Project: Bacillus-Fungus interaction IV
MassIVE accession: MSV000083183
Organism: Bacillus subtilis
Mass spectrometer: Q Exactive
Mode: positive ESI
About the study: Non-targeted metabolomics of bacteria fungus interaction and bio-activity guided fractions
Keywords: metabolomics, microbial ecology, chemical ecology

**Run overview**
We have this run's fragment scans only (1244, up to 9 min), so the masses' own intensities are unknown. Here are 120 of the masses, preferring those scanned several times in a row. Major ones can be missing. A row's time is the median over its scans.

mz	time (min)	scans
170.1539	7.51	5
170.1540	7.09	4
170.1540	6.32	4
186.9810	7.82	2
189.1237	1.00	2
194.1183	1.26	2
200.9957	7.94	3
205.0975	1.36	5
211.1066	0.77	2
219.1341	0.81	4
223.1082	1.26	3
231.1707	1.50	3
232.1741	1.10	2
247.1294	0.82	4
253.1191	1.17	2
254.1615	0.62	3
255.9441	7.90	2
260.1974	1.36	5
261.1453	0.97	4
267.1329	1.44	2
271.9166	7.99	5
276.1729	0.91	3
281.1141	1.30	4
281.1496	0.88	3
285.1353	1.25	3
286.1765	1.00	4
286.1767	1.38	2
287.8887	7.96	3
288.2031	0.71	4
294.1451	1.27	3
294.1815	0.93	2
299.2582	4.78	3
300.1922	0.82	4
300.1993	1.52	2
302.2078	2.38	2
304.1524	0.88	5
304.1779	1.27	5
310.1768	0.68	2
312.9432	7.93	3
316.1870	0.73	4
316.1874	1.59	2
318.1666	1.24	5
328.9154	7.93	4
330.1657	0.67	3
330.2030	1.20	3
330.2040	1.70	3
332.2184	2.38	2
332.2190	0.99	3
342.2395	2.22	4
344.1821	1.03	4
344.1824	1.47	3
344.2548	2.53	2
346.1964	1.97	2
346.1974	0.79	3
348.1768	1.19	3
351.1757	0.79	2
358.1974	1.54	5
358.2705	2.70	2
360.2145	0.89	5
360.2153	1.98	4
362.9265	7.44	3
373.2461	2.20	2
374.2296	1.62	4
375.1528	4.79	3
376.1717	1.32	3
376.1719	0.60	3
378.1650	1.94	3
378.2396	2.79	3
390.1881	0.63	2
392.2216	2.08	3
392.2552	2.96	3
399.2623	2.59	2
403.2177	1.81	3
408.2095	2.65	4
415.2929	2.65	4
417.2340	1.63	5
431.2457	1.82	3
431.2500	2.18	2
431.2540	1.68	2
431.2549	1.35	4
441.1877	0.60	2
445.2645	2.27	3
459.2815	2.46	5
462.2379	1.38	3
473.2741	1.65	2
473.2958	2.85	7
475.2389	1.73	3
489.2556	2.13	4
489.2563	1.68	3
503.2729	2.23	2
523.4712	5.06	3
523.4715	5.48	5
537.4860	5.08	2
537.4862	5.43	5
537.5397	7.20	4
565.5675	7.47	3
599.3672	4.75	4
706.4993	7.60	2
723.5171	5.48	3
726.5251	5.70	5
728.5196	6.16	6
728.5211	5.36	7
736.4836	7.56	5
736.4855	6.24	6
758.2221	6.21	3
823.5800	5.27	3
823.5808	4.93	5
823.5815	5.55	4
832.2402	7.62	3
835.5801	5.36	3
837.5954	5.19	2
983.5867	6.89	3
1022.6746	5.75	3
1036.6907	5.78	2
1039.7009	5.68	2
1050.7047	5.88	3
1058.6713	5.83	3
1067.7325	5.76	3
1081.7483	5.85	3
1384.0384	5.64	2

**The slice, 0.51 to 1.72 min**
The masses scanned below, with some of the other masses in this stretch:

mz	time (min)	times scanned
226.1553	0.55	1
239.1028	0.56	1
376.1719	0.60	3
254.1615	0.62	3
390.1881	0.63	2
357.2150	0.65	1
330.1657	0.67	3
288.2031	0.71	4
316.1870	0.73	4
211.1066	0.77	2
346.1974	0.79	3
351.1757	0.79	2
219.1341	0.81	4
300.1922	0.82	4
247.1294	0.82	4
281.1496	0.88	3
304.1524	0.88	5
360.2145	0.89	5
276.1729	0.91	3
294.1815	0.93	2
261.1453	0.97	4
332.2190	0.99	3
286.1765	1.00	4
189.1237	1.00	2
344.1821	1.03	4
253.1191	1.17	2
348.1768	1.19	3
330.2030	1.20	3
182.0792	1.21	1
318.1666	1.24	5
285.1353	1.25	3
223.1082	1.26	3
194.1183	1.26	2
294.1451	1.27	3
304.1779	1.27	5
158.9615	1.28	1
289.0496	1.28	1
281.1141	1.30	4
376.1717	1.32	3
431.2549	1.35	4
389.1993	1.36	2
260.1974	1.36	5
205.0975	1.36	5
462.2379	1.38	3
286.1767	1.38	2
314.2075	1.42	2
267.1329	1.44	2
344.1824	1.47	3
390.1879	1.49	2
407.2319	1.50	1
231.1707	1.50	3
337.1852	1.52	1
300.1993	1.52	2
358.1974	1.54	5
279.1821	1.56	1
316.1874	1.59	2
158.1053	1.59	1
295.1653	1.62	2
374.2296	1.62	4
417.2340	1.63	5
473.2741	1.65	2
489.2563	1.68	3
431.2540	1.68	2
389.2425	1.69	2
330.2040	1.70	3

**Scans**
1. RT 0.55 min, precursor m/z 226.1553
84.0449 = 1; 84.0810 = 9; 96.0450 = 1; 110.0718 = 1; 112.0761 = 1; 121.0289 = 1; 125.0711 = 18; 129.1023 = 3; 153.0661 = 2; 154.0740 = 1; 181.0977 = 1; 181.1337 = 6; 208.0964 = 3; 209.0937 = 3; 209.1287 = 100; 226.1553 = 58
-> Likely formula C11H19N3O2 ([M+H]+, ion C11H20N3O2+). Likely class: Carboxylic acids and derivatives.
Structure candidates for C11H19N3O2 [M+H]+, most likely first:
  NCCCCC1NC(=O)C2CCCN2C1=O (0.40)
  not listed (0.60)
Peaks:
  226.1553: precursor
  209.1287: C11H17N2O2+ loss of NH3
  181.1337: C10H17N2O+ loss of CH3NO
  125.0711: C6H9N2O+ loss of C5H11NO
  84.0810: C5H10N+ loss of C6H10N2O2

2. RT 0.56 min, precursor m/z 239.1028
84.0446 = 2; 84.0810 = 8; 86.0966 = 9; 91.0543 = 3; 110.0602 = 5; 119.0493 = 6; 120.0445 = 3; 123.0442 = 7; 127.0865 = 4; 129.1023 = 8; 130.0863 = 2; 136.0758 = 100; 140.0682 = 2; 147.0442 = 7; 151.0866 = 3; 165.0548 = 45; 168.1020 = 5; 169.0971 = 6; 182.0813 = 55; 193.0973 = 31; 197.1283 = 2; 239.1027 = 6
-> Gly-Tyr, C11H14N2O4, [M+H]+, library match (level 2). SMILES NCC(O)=NC(Cc1ccc(O)cc1)C(=O)O. Class: Organic acids and derivatives / Carboxylic acids and derivatives.
Peaks:
  239.1027: precursor
  193.0973: C10H13N2O2+ loss of CH2O2
  182.0813: C9H12NO3+ loss of C2H3NO
  165.0548: C9H9O3+ from *C(Cc1ccc(O)cc1)C(=O)O
  147.0442: C9H7O2+ loss of C2H8N2O2
  136.0758: C8H10NO+ tyrosine immonium
  123.0442: C7H7O2+ loss of C4H8N2O2
  119.0493: C8H7O+ loss of C3H8N2O3
  91.0543: C7H7+ benzyl/tropylium

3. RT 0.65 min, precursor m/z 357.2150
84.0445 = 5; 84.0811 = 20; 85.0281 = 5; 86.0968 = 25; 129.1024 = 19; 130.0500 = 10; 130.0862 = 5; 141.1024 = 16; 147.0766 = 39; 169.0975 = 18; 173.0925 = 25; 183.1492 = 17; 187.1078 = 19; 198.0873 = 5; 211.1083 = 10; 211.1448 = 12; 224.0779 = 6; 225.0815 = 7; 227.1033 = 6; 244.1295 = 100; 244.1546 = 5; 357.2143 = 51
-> Likely formula C16H28N4O5 ([M+H]+, ion C16H29N4O5+).
Structure candidates for C16H28N4O5 [M+H]+, most likely first:
  Leu-Pro-Gln, CC(C)CC(N)C(=O)N1CCCC1C(=O)NC(CCC(N)=O)C(=O)O (0.18)
  Ile-Pro-Gln, CCC(C)C(N)C(=O)N1CCCC1C(=O)NC(CCC(N)=O)C(=O)O (0.15)
  not listed (0.67)
Peaks:
  357.2143: precursor
  244.1546: C12H22NO4+ loss of C4H7N3O
  244.1295: C10H18N3O4+ loss of C6H11NO
  227.1033: C10H15N2O4+ loss of C6H14N2O
  211.1448: C11H19N2O2+ loss of C5H10N2O3
  211.1083: C10H15N2O3+ loss of C6H14N2O2
  198.0873: C8H12N3O3+ loss of C8H17NO2
  187.1078: C8H15N2O3+ loss of C8H14N2O2
  183.1492: C10H19N2O+ loss of C6H10N2O4
  173.0925: C7H13N2O3+ loss of C9H16N2O2
  169.0975: C8H13N2O2+ loss of C8H16N2O3
  147.0766: C5H11N2O3+
  141.1024: C7H13N2O+
  130.0862: C6H12NO2+
  130.0500: C5H8NO3+
  129.1024: C6H13N2O+
  86.0968: C5H12N+
  85.0281: C4H5O2+
  84.0811: C5H10N+
  84.0445: C4H6NO+

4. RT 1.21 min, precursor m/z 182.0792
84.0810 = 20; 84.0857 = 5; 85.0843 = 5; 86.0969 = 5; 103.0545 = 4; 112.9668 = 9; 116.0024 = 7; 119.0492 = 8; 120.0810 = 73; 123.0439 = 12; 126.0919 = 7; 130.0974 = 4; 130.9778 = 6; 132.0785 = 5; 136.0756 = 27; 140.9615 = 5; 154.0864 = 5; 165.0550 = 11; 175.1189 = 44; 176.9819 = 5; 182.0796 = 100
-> Ion formula probably C7H13NNaO3+. This scan alone may not settle the call.

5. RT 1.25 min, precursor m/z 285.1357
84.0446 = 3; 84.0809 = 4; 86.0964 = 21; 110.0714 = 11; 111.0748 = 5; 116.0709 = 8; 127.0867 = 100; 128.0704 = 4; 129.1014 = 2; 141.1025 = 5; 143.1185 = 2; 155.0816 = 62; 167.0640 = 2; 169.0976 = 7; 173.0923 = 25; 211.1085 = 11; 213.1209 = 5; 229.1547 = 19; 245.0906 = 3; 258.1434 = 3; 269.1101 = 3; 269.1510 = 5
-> Tentatively CYCLO(-HIS-PHE), O=C1NC(Cc2cnc[nH]2)C(=O)NC1Cc1ccccc1 or a related isomer (C15H16N4O2, [M+H]+). Likely class: Carboxylic acids and derivatives. This scan alone may not settle the call.
Peaks:
  169.0976: C8H13N2O2+ loss of C7H4N2
  155.0816: C7H11N2O2+ loss of C8H6N2
  141.1025: C7H13N2O+ loss of C8H4N2O
  127.0867: C6H11N2O+ loss of C9H6N2O
  116.0709: C5H10NO2+ loss of C10H7N3
  110.0714: C5H8N3+ loss of C10H9NO2
  86.0964: C5H12N+ loss of C10H5N3O2

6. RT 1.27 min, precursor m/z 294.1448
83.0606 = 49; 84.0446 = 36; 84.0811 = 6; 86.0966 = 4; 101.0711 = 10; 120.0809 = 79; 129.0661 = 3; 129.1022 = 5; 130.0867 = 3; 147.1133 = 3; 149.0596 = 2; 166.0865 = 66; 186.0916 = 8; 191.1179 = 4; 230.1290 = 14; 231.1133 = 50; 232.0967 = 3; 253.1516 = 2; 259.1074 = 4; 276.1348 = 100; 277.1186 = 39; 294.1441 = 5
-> Tentatively Gln-Phe, NC(=O)CCC(N)C(=O)NC(Cc1ccccc1)C(=O)O or a related isomer (C14H19N3O4, [M+H]+). Likely class: Carboxylic acids and derivatives.
Peaks:
  294.1441: precursor
  277.1186: C14H17N2O4+ loss of NH3
  276.1348: C14H18N3O3+ loss of H2O
  259.1074: C14H15N2O3+ loss of H2O + NH3
  231.1133: C13H15N2O2+ loss of CH5NO2
  230.1290: C13H16N3O+ loss of CH2O2 + H2O
  186.0916: C12H12NO+ loss of C2H8N2O3
  166.0865: C9H12NO2+ loss of C5H8N2O2
  129.1022: C6H13N2O+ loss of C8H7NO3
  120.0809: C8H10N+ loss of C6H10N2O4
  101.0711: C4H9N2O+ loss of C10H11NO3
  86.0966: C5H12N+
  84.0811: C5H10N+
  84.0446: C4H6NO+
  83.0606: C4H7N2+

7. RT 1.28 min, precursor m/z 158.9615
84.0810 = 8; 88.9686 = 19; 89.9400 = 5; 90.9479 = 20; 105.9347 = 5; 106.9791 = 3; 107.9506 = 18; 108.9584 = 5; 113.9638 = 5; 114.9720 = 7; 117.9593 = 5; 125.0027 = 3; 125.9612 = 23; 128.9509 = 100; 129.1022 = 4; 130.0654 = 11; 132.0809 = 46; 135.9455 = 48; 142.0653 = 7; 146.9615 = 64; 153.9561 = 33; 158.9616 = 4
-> Reads as salt cluster ion.

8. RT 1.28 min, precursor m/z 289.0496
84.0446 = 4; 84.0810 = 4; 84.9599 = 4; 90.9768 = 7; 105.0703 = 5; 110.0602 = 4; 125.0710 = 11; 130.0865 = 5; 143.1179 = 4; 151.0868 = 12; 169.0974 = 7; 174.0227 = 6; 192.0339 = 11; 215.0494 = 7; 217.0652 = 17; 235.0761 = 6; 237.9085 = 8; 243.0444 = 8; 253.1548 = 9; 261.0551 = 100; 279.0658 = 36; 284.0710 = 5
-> Neutral losses: CO to 261.0551. By mass alone: 169.0974 C8H13N2O2+, 151.0868 C8H11N2O+, 125.0710 C6H9N2O+. No confident formula. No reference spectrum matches.

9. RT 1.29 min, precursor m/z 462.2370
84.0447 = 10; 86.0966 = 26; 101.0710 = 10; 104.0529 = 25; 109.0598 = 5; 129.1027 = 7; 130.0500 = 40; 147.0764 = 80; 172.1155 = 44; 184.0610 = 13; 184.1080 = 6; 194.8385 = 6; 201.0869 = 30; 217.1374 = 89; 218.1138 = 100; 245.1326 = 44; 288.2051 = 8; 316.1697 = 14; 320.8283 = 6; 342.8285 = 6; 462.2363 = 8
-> Likely formula C19H35N5O6S ([M+H]+, ion C19H36N5O6S+).
Peaks:
  462.2363: precursor
  316.1697: C14H26N3O3S+ loss of C5H10N2O3
  218.1138: C8H16N3O4+
  217.1374: C10H21N2OS+
  201.0869: C8H13N2O4+
  184.1080: C8H14N3O2+
  172.1155: C9H18NS+
  147.0764: C5H11N2O3+
  130.0500: C5H8NO3+
  129.1027: C6H13N2O+
  104.0529: C4H10NS+
  101.0710: C4H9N2O+
  86.0966: C5H12N+
  84.0447: C4H6NO+

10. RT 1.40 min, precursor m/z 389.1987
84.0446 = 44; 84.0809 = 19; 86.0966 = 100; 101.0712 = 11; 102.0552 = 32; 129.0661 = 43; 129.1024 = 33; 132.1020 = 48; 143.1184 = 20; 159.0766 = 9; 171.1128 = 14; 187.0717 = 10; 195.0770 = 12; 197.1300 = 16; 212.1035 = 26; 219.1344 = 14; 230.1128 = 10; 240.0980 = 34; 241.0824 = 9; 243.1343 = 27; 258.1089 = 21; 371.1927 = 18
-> By mass alone: 159.0766 C6H11N2O3+, 143.1184 C7H15N2O+, 132.1020 C6H14NO2+, 129.1024 C6H13N2O+, 129.0661 C5H9N2O2+, 102.0552 C4H8NO2+, 101.0712 C4H9N2O+, 86.0966 C5H12N+, 84.0809 C5H10N+, 84.0446 C4H6NO+. Commonly read as 86.0966 (leucine or isoleucine immonium), 84.0809 (lysine or pipecolate immonium), 84.0446 (glutamate or glutamine fragment), though other structures fit. No confident formula. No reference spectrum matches.

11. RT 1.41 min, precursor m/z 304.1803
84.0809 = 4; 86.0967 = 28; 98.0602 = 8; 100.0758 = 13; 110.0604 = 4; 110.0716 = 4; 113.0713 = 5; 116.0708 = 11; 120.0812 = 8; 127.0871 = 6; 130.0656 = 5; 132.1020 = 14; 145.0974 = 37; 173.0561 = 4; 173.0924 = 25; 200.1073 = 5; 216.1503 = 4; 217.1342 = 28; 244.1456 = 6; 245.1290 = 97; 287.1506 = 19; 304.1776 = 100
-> By mass alone: 145.0974 C6H13N2O2+, 132.1020 C6H14NO2+, 130.0656 C9H8N+, 127.0871 C6H11N2O+, 120.0812 C8H10N+, 116.0708 C5H10NO2+, 113.0713 C5H9N2O+, 100.0758 C5H10NO+, 98.0602 C5H8NO+, 86.0967 C5H12N+. Commonly read as 86.0967 (leucine or isoleucine immonium), though other structures fit. No confident formula. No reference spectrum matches.

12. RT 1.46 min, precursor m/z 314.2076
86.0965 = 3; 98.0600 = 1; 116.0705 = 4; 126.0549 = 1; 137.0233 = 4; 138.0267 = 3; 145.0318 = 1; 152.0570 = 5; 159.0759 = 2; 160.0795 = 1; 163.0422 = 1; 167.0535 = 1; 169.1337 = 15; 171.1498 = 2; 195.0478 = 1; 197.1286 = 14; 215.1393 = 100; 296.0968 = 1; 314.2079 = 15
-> [M+H]+ of C15H27N3O4; probably Val-Pro-Val, CC(C)C(N)C(=O)N1CCCC1C(=O)NC(C(=O)O)C(C)C or a near isomer.
Peaks:
  314.2079: precursor
  215.1393: C10H19N2O3+ loss of C5H9NO
  197.1286: C10H17N2O2+ loss of C5H11NO2
  169.1337: C9H17N2O+ loss of C6H11NO3
  116.0705: C5H10NO2+ loss of C10H18N2O2

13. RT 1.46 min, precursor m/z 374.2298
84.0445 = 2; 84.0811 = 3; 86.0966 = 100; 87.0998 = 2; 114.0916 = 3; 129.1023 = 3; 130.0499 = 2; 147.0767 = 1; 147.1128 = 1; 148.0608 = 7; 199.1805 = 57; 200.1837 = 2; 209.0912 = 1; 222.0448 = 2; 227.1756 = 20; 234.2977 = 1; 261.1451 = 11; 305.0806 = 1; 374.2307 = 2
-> Tentatively Ile-Ile-Glu, CCC(C)C(N)C(=O)NC(C(=O)NC(CCC(=O)O)C(=O)O)C(C)CC or a related isomer (C17H31N3O6, [M+H]+).
Structure candidates for C17H31N3O6 [M+H]+, most likely first:
  Ile-Ile-Glu, CCC(C)C(N)C(=O)NC(C(=O)NC(CCC(=O)O)C(=O)O)C(C)CC (0.16)
  Leu-Leu-Glu, CC(C)CC(N)C(=O)NC(CC(C)C)C(=O)NC(CCC(=O)O)C(=O)O (0.10)
  Ile-Leu-Glu, CCC(C)C(N)C(=O)NC(CC(C)C)C(=O)NC(CCC(=O)O)C(=O)O (0.07)
  Leu-Ile-Glu, CCC(C)C(NC(=O)C(N)CC(C)C)C(=O)NC(CCC(=O)O)C(=O)O (0.05)
  not listed (0.62)
Peaks:
  374.2307: precursor
  261.1451: C11H21N2O5+ loss of C6H11NO
  227.1756: C12H23N2O2+ loss of C5H9NO4
  199.1805: C11H23N2O+ loss of C6H9NO5
  148.0608: C5H10NO4+
  86.0966: C5H12N+

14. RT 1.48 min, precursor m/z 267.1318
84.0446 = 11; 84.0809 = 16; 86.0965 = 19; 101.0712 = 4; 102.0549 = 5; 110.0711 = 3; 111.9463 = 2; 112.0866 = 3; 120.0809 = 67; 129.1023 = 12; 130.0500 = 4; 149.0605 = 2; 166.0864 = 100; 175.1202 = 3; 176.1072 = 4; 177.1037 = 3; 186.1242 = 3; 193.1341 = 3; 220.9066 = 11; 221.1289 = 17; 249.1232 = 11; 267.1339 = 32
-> Likely formula C13H18N2O4 ([M+H]+, ion C13H19N2O4+).
Peaks:
  267.1339: precursor
  249.1232: C13H17N2O3+ loss of H2O
  221.1289: C12H17N2O2+ loss of CH2O2
  166.0864: C9H12NO2+ loss of C4H7NO2
  129.1023: C6H13N2O+ loss of C7H6O3
  120.0809: C8H10N+ loss of C5H9NO4
  102.0549: C4H8NO2+ loss of C9H11NO2
  86.0965: C5H12N+ loss of C8H7NO4
  84.0809: C5H10N+ loss of C8H9NO4
  84.0446: C4H6NO+ loss of C9H13NO3

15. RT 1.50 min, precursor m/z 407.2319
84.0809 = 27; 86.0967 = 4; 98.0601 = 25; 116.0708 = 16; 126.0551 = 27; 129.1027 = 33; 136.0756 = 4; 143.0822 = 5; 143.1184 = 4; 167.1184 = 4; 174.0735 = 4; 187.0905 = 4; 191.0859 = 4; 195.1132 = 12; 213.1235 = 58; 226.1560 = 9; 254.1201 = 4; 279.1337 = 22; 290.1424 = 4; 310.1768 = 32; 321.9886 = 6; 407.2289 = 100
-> By mass alone: 167.1184 C9H15N2O+, 143.1184 C7H15N2O+, 129.1027 C6H13N2O+, 126.0551 C6H8NO2+, 116.0708 C5H10NO2+, 98.0601 C5H8NO+, 86.0967 C5H12N+, 84.0809 C5H10N+. Commonly read as 84.0809 (lysine or pipecolate immonium), though other structures fit. No confident formula. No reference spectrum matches.

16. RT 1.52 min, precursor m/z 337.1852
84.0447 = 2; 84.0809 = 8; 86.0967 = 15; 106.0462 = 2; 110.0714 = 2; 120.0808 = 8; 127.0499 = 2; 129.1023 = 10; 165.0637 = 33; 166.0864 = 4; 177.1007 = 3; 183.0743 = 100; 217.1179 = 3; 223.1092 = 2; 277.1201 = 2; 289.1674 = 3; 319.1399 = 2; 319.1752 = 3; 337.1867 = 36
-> By mass alone: 129.1023 C6H13N2O+, 120.0808 C8H10N+, 86.0967 C5H12N+, 84.0809 C5H10N+. Ranked ion formulas (unconfirmed): C14H26N4NaO4+, score 0.09. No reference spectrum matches.

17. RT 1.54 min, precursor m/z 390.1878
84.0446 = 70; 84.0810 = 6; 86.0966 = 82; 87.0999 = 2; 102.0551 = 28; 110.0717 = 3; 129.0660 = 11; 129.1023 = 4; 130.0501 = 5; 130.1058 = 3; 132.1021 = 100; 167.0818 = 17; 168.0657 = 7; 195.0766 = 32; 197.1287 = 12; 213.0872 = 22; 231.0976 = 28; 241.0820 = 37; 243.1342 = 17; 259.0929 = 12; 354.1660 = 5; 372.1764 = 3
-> Tentatively Glu-Glu-Leu, CC(C)CC(NC(=O)C(CCC(=O)O)NC(=O)C(N)CCC(=O)O)C(=O)O or a related isomer (C16H27N3O8, [M+H]+). Likely class: Polypeptides.
Structure candidates for C16H27N3O8 [M+H]+, most likely first:
  Glu-Glu-Leu, CC(C)CC(NC(=O)C(CCC(=O)O)NC(=O)C(N)CCC(=O)O)C(=O)O (0.34)
  Glu-Glu-Ile, CCC(C)C(NC(=O)C(CCC(=O)O)NC(=O)C(N)CCC(=O)O)C(=O)O (0.10)
  not listed (0.56)
Peaks:
  354.1660: C16H24N3O6+ loss of 2 H2O
  259.0929: C10H15N2O6+ loss of C6H13NO2
  243.1342: C11H19N2O4+ loss of C5H9NO4
  241.0820: C10H13N2O5+ loss of C6H15NO3
  231.0976: C9H15N2O5+ loss of C7H13NO3
  213.0872: C9H13N2O4+ loss of C7H15NO4
  197.1287: C10H17N2O2+ loss of C6H11NO6
  195.0766: C9H11N2O3+ loss of C7H17NO5
  168.0657: C8H10NO3+
  167.0818: C8H11N2O2+
  132.1021: C6H14NO2+
  130.0501: C5H8NO3+
  129.1023: C6H13N2O+
  129.0660: C5H9N2O2+
  102.0551: C4H8NO2+
  86.0966: C5H12N+
  84.0810: C5H10N+
  84.0446: C4H6NO+

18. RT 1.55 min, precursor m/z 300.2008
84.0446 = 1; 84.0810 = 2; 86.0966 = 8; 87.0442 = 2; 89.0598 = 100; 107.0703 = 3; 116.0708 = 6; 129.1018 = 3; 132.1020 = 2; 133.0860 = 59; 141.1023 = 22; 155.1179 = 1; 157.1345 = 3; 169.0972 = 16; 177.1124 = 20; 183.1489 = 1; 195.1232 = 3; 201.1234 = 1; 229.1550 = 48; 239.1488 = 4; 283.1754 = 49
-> Likely Hexaethylene glycol, OCCOCCOCCOCCOCCOCCO (C12H26O7, [M+NH4]+). Likely class: Organooxygen compounds.
Structure candidates for C12H26O7 [M+NH4]+, most likely first:
  Hexaethylene glycol, OCCOCCOCCOCCOCCOCCO (0.81)
  not listed (0.19)
Peaks:
  283.1754: C12H27O7+ loss of NH3
  133.0860: C6H13O3+ from *CCOCCOCCO
  89.0598: C4H9O2+ from *CCOCCO

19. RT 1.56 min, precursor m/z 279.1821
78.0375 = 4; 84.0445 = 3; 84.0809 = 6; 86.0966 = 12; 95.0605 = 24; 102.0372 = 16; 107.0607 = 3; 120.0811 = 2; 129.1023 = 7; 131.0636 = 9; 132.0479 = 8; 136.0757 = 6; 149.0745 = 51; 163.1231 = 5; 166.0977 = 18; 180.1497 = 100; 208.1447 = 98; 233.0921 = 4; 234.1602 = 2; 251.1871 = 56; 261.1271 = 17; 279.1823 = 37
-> Ion formula probably C14H23N4O2+. Another ion of the same compound would help confirm this.
Peaks:
  279.1823: precursor
  251.1871: C13H23N4O+ loss of CO
  208.1447: C11H18N3O+ loss of C3H5NO
  180.1497: C10H18N3+ loss of C4H5NO2
  166.0977: C8H12N3O+ loss of C6H11NO
  163.1231: C10H15N2+ loss of C4H8N2O2
  136.0757: C8H10NO+ loss of C6H13N3O
  129.1023: C6H13N2O+ loss of C8H10N2O
  95.0605: C5H7N2+ loss of C9H16N2O2
  86.0966: C5H12N+ loss of C9H11N3O2
  84.0809: C5H10N+ loss of C9H13N3O2

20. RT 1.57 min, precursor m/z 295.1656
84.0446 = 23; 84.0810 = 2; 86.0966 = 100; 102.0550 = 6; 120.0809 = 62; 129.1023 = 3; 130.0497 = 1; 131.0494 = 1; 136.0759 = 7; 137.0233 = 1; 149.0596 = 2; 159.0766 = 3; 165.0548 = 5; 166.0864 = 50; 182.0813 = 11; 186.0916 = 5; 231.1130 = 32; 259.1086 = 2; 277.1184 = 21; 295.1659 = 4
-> Tentatively H-Leu-Tyr-OH, CC(C)CC(N)C(=O)NC(Cc1ccc(O)cc1)C(=O)O or a related isomer (C15H22N2O4, [M+H]+). Likely class: Carboxylic acids and derivatives.
Peaks:
  295.1659: precursor
  231.1130: C13H15N2O2+
  186.0916: C12H12NO+
  182.0813: C9H12NO3+ loss of C6H11NO
  166.0864: C9H12NO2+ loss of C6H11NO2
  165.0548: C9H9O3+ loss of C6H14N2O
  136.0759: C8H10NO+ loss of C7H13NO3
  120.0809: C8H10N+ loss of C7H13NO4
  102.0550: C4H8NO2+ loss of C11H15NO2
  86.0966: C5H12N+
  84.0446: C4H6NO+

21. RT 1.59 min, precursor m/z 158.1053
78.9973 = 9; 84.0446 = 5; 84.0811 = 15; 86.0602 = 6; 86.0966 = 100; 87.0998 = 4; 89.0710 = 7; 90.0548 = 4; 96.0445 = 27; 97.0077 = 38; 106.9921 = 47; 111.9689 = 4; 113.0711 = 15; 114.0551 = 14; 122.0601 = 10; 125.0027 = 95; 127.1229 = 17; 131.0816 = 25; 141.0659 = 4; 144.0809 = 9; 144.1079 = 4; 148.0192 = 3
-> By mass alone: 131.0816 C5H11N2O2+, 114.0551 C5H8NO2+, 113.0711 C5H9N2O+, 89.0710 C3H9N2O+, 86.0966 C5H12N+, 86.0602 C4H8NO+, 84.0811 C5H10N+, 84.0446 C4H6NO+. Commonly read as 86.0966 (leucine or isoleucine immonium), 84.0811 (lysine or pipecolate immonium), though other structures fit. No confident formula. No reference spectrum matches.

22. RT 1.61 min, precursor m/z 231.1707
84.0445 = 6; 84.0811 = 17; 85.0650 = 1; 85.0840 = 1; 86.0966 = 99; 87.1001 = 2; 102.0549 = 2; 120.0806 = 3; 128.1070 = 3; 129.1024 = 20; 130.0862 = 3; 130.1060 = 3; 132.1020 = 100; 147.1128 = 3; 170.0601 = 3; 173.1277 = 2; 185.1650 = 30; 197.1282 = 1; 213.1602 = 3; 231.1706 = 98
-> Likely formula C11H22N2O3 ([M+H]+, ion C11H23N2O3+). Likely class: Carboxylic acids and derivatives.
Structure candidates for C11H22N2O3 [M+H]+, most likely first:
  Valylleucine, CC(C)CC(NC(=O)C(N)C(C)C)C(=O)O (0.25)
  ValylIsoleucine, CCC(C)C(NC(=O)C(N)C(C)C)C(=O)O (0.11)
  Leucylvaline, CC(C)CC(N)C(=O)NC(C(=O)O)C(C)C (0.04)
  not listed (0.60)
Peaks:
  231.1706: precursor
  185.1650: C10H21N2O+ loss of CH2O2
  132.1020: C6H14NO2+ loss of C5H9NO
  129.1024: C6H13N2O+ loss of C5H10O2
  86.0966: C5H12N+ loss of C6H11NO3
  84.0811: C5H10N+ loss of C6H13NO3
  84.0445: C4H6NO+ loss of C7H17NO2

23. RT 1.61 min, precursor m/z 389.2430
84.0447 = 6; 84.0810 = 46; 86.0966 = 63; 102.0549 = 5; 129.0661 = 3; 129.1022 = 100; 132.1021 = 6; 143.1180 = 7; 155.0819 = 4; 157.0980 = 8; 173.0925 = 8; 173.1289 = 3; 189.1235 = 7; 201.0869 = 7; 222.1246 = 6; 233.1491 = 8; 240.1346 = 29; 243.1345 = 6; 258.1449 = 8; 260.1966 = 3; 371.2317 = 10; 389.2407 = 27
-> Neutral losses: H2O to 371.2317. Ranked ion formulas (unconfirmed): C22H33N2O4+, score 0.77. Top candidate: [M+H]+ of C22H32N2O4. If C22H33N2O4+: assigned product ions: 371.2317 C22H31N2O3+, 243.1345 C11H19N2O4+, 233.1491 C10H21N2O4+, 201.0869 C8H13N2O4+, 189.1235 C8H17N2O3+, 173.0925 C7H13N2O3+, 157.0980 C7H13N2O2+, 155.0819 C7H11N2O2+, 143.1180 C7H15N2O+, 132.1021 C6H14NO2+, 129.1022 C6H13N2O+, 102.0549 C4H8NO2+, 86.0966 C5H12N+, 84.0810 C5H10N+, 84.0447 C4H6NO+. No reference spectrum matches.

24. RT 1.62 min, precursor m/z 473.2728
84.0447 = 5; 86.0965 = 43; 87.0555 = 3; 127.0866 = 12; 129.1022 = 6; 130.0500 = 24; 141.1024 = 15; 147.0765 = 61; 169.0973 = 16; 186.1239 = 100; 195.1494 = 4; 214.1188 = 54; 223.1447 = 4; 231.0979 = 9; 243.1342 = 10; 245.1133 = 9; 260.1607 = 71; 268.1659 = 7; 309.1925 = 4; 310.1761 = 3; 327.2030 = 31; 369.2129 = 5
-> Likely formula C20H36N6O7 ([M+H]+, ion C20H37N6O7+). Another ion of the same compound would help confirm this.
Peaks:
  369.2129: C17H29N4O5+ loss of C3H8N2O2
  327.2030: C15H27N4O4+ loss of C5H10N2O3
  268.1659: C13H22N3O3+
  260.1607: C11H22N3O4+
  245.1133: C10H17N2O5+
  243.1342: C11H19N2O4+
  214.1188: C9H16N3O3+
  195.1494: C11H19N2O+
  186.1239: C8H16N3O2+
  169.0973: C8H13N2O2+
  147.0765: C5H11N2O3+
  141.1024: C7H13N2O+
  130.0500: C5H8NO3+
  129.1022: C6H13N2O+
  127.0866: C6H11N2O+
  86.0965: C5H12N+
  84.0447: C4H6NO+

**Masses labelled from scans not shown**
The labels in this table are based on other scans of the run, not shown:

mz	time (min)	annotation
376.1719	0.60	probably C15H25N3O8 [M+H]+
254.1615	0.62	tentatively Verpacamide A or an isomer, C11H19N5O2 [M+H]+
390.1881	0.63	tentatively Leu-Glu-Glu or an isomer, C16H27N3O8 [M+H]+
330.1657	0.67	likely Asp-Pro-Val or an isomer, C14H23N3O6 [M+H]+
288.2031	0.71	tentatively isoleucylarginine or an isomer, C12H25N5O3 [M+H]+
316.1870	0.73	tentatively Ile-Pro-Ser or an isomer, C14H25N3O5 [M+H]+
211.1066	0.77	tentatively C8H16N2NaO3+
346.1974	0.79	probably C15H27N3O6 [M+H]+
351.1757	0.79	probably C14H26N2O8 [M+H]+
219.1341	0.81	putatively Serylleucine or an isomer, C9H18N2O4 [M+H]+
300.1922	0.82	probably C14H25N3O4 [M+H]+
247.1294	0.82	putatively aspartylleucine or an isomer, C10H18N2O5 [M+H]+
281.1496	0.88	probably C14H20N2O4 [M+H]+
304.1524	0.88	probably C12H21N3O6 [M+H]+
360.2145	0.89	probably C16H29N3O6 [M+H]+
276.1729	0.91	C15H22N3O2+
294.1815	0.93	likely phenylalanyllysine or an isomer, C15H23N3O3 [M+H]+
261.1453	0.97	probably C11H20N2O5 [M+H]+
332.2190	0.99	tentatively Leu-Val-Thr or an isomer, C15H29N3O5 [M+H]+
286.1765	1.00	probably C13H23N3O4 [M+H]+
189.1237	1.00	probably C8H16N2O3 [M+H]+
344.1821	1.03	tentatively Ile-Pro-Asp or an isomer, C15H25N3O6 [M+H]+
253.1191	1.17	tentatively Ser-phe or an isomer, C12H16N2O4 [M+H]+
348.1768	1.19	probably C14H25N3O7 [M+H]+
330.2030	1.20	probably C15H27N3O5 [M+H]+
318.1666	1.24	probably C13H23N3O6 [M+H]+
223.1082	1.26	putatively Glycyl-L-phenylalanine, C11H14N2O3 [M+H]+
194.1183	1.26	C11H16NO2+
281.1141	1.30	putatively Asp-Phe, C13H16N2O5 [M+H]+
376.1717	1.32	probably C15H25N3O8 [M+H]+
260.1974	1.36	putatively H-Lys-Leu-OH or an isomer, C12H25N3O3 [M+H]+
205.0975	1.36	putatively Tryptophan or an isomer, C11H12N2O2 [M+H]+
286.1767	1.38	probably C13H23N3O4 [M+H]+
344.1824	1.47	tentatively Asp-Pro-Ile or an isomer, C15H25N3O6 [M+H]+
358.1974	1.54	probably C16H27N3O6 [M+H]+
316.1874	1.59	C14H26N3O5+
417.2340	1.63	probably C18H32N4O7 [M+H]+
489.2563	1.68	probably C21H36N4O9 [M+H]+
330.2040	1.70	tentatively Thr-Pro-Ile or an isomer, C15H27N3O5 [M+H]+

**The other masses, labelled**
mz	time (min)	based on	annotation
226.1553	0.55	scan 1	probably C11H19N3O2 [M+H]+
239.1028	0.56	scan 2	putatively Gly-Tyr, C11H14N2O4 [M+H]+
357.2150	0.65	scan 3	probably C16H28N4O5 [M+H]+
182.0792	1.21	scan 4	tentatively C7H13NNaO3+
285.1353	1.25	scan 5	tentatively CYCLO(-HIS-PHE) or an isomer, C15H16N4O2 [M+H]+
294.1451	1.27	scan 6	tentatively Gln-Phe or an isomer, C14H19N3O4 [M+H]+
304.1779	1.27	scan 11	no label
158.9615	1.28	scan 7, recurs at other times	probably a salt cluster ion (perhaps background, or a peak's tail)
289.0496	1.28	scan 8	no label
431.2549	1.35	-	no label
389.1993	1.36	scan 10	no label
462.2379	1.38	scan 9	probably C19H35N5O6S [M+H]+
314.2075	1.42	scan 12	likely Val-Pro-Val or an isomer, C15H27N3O4 [M+H]+
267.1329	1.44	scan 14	probably C13H18N2O4 [M+H]+
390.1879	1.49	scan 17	tentatively Glu-Glu-Leu or an isomer, C16H27N3O8 [M+H]+
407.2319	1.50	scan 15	no label
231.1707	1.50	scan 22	probably C11H22N2O3 [M+H]+
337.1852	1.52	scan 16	no label
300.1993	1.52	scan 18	likely Hexaethylene glycol, C12H26O7 [M+NH4]+, usually a lab contaminant
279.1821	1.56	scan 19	tentatively C14H23N4O2+
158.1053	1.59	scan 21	no label
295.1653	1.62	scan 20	tentatively H-Leu-Tyr-OH or an isomer, C15H22N2O4 [M+H]+
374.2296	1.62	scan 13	tentatively Ile-Ile-Glu or an isomer, C17H31N3O6 [M+H]+
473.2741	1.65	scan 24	probably C20H36N6O7 [M+H]+
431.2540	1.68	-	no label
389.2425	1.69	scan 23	no label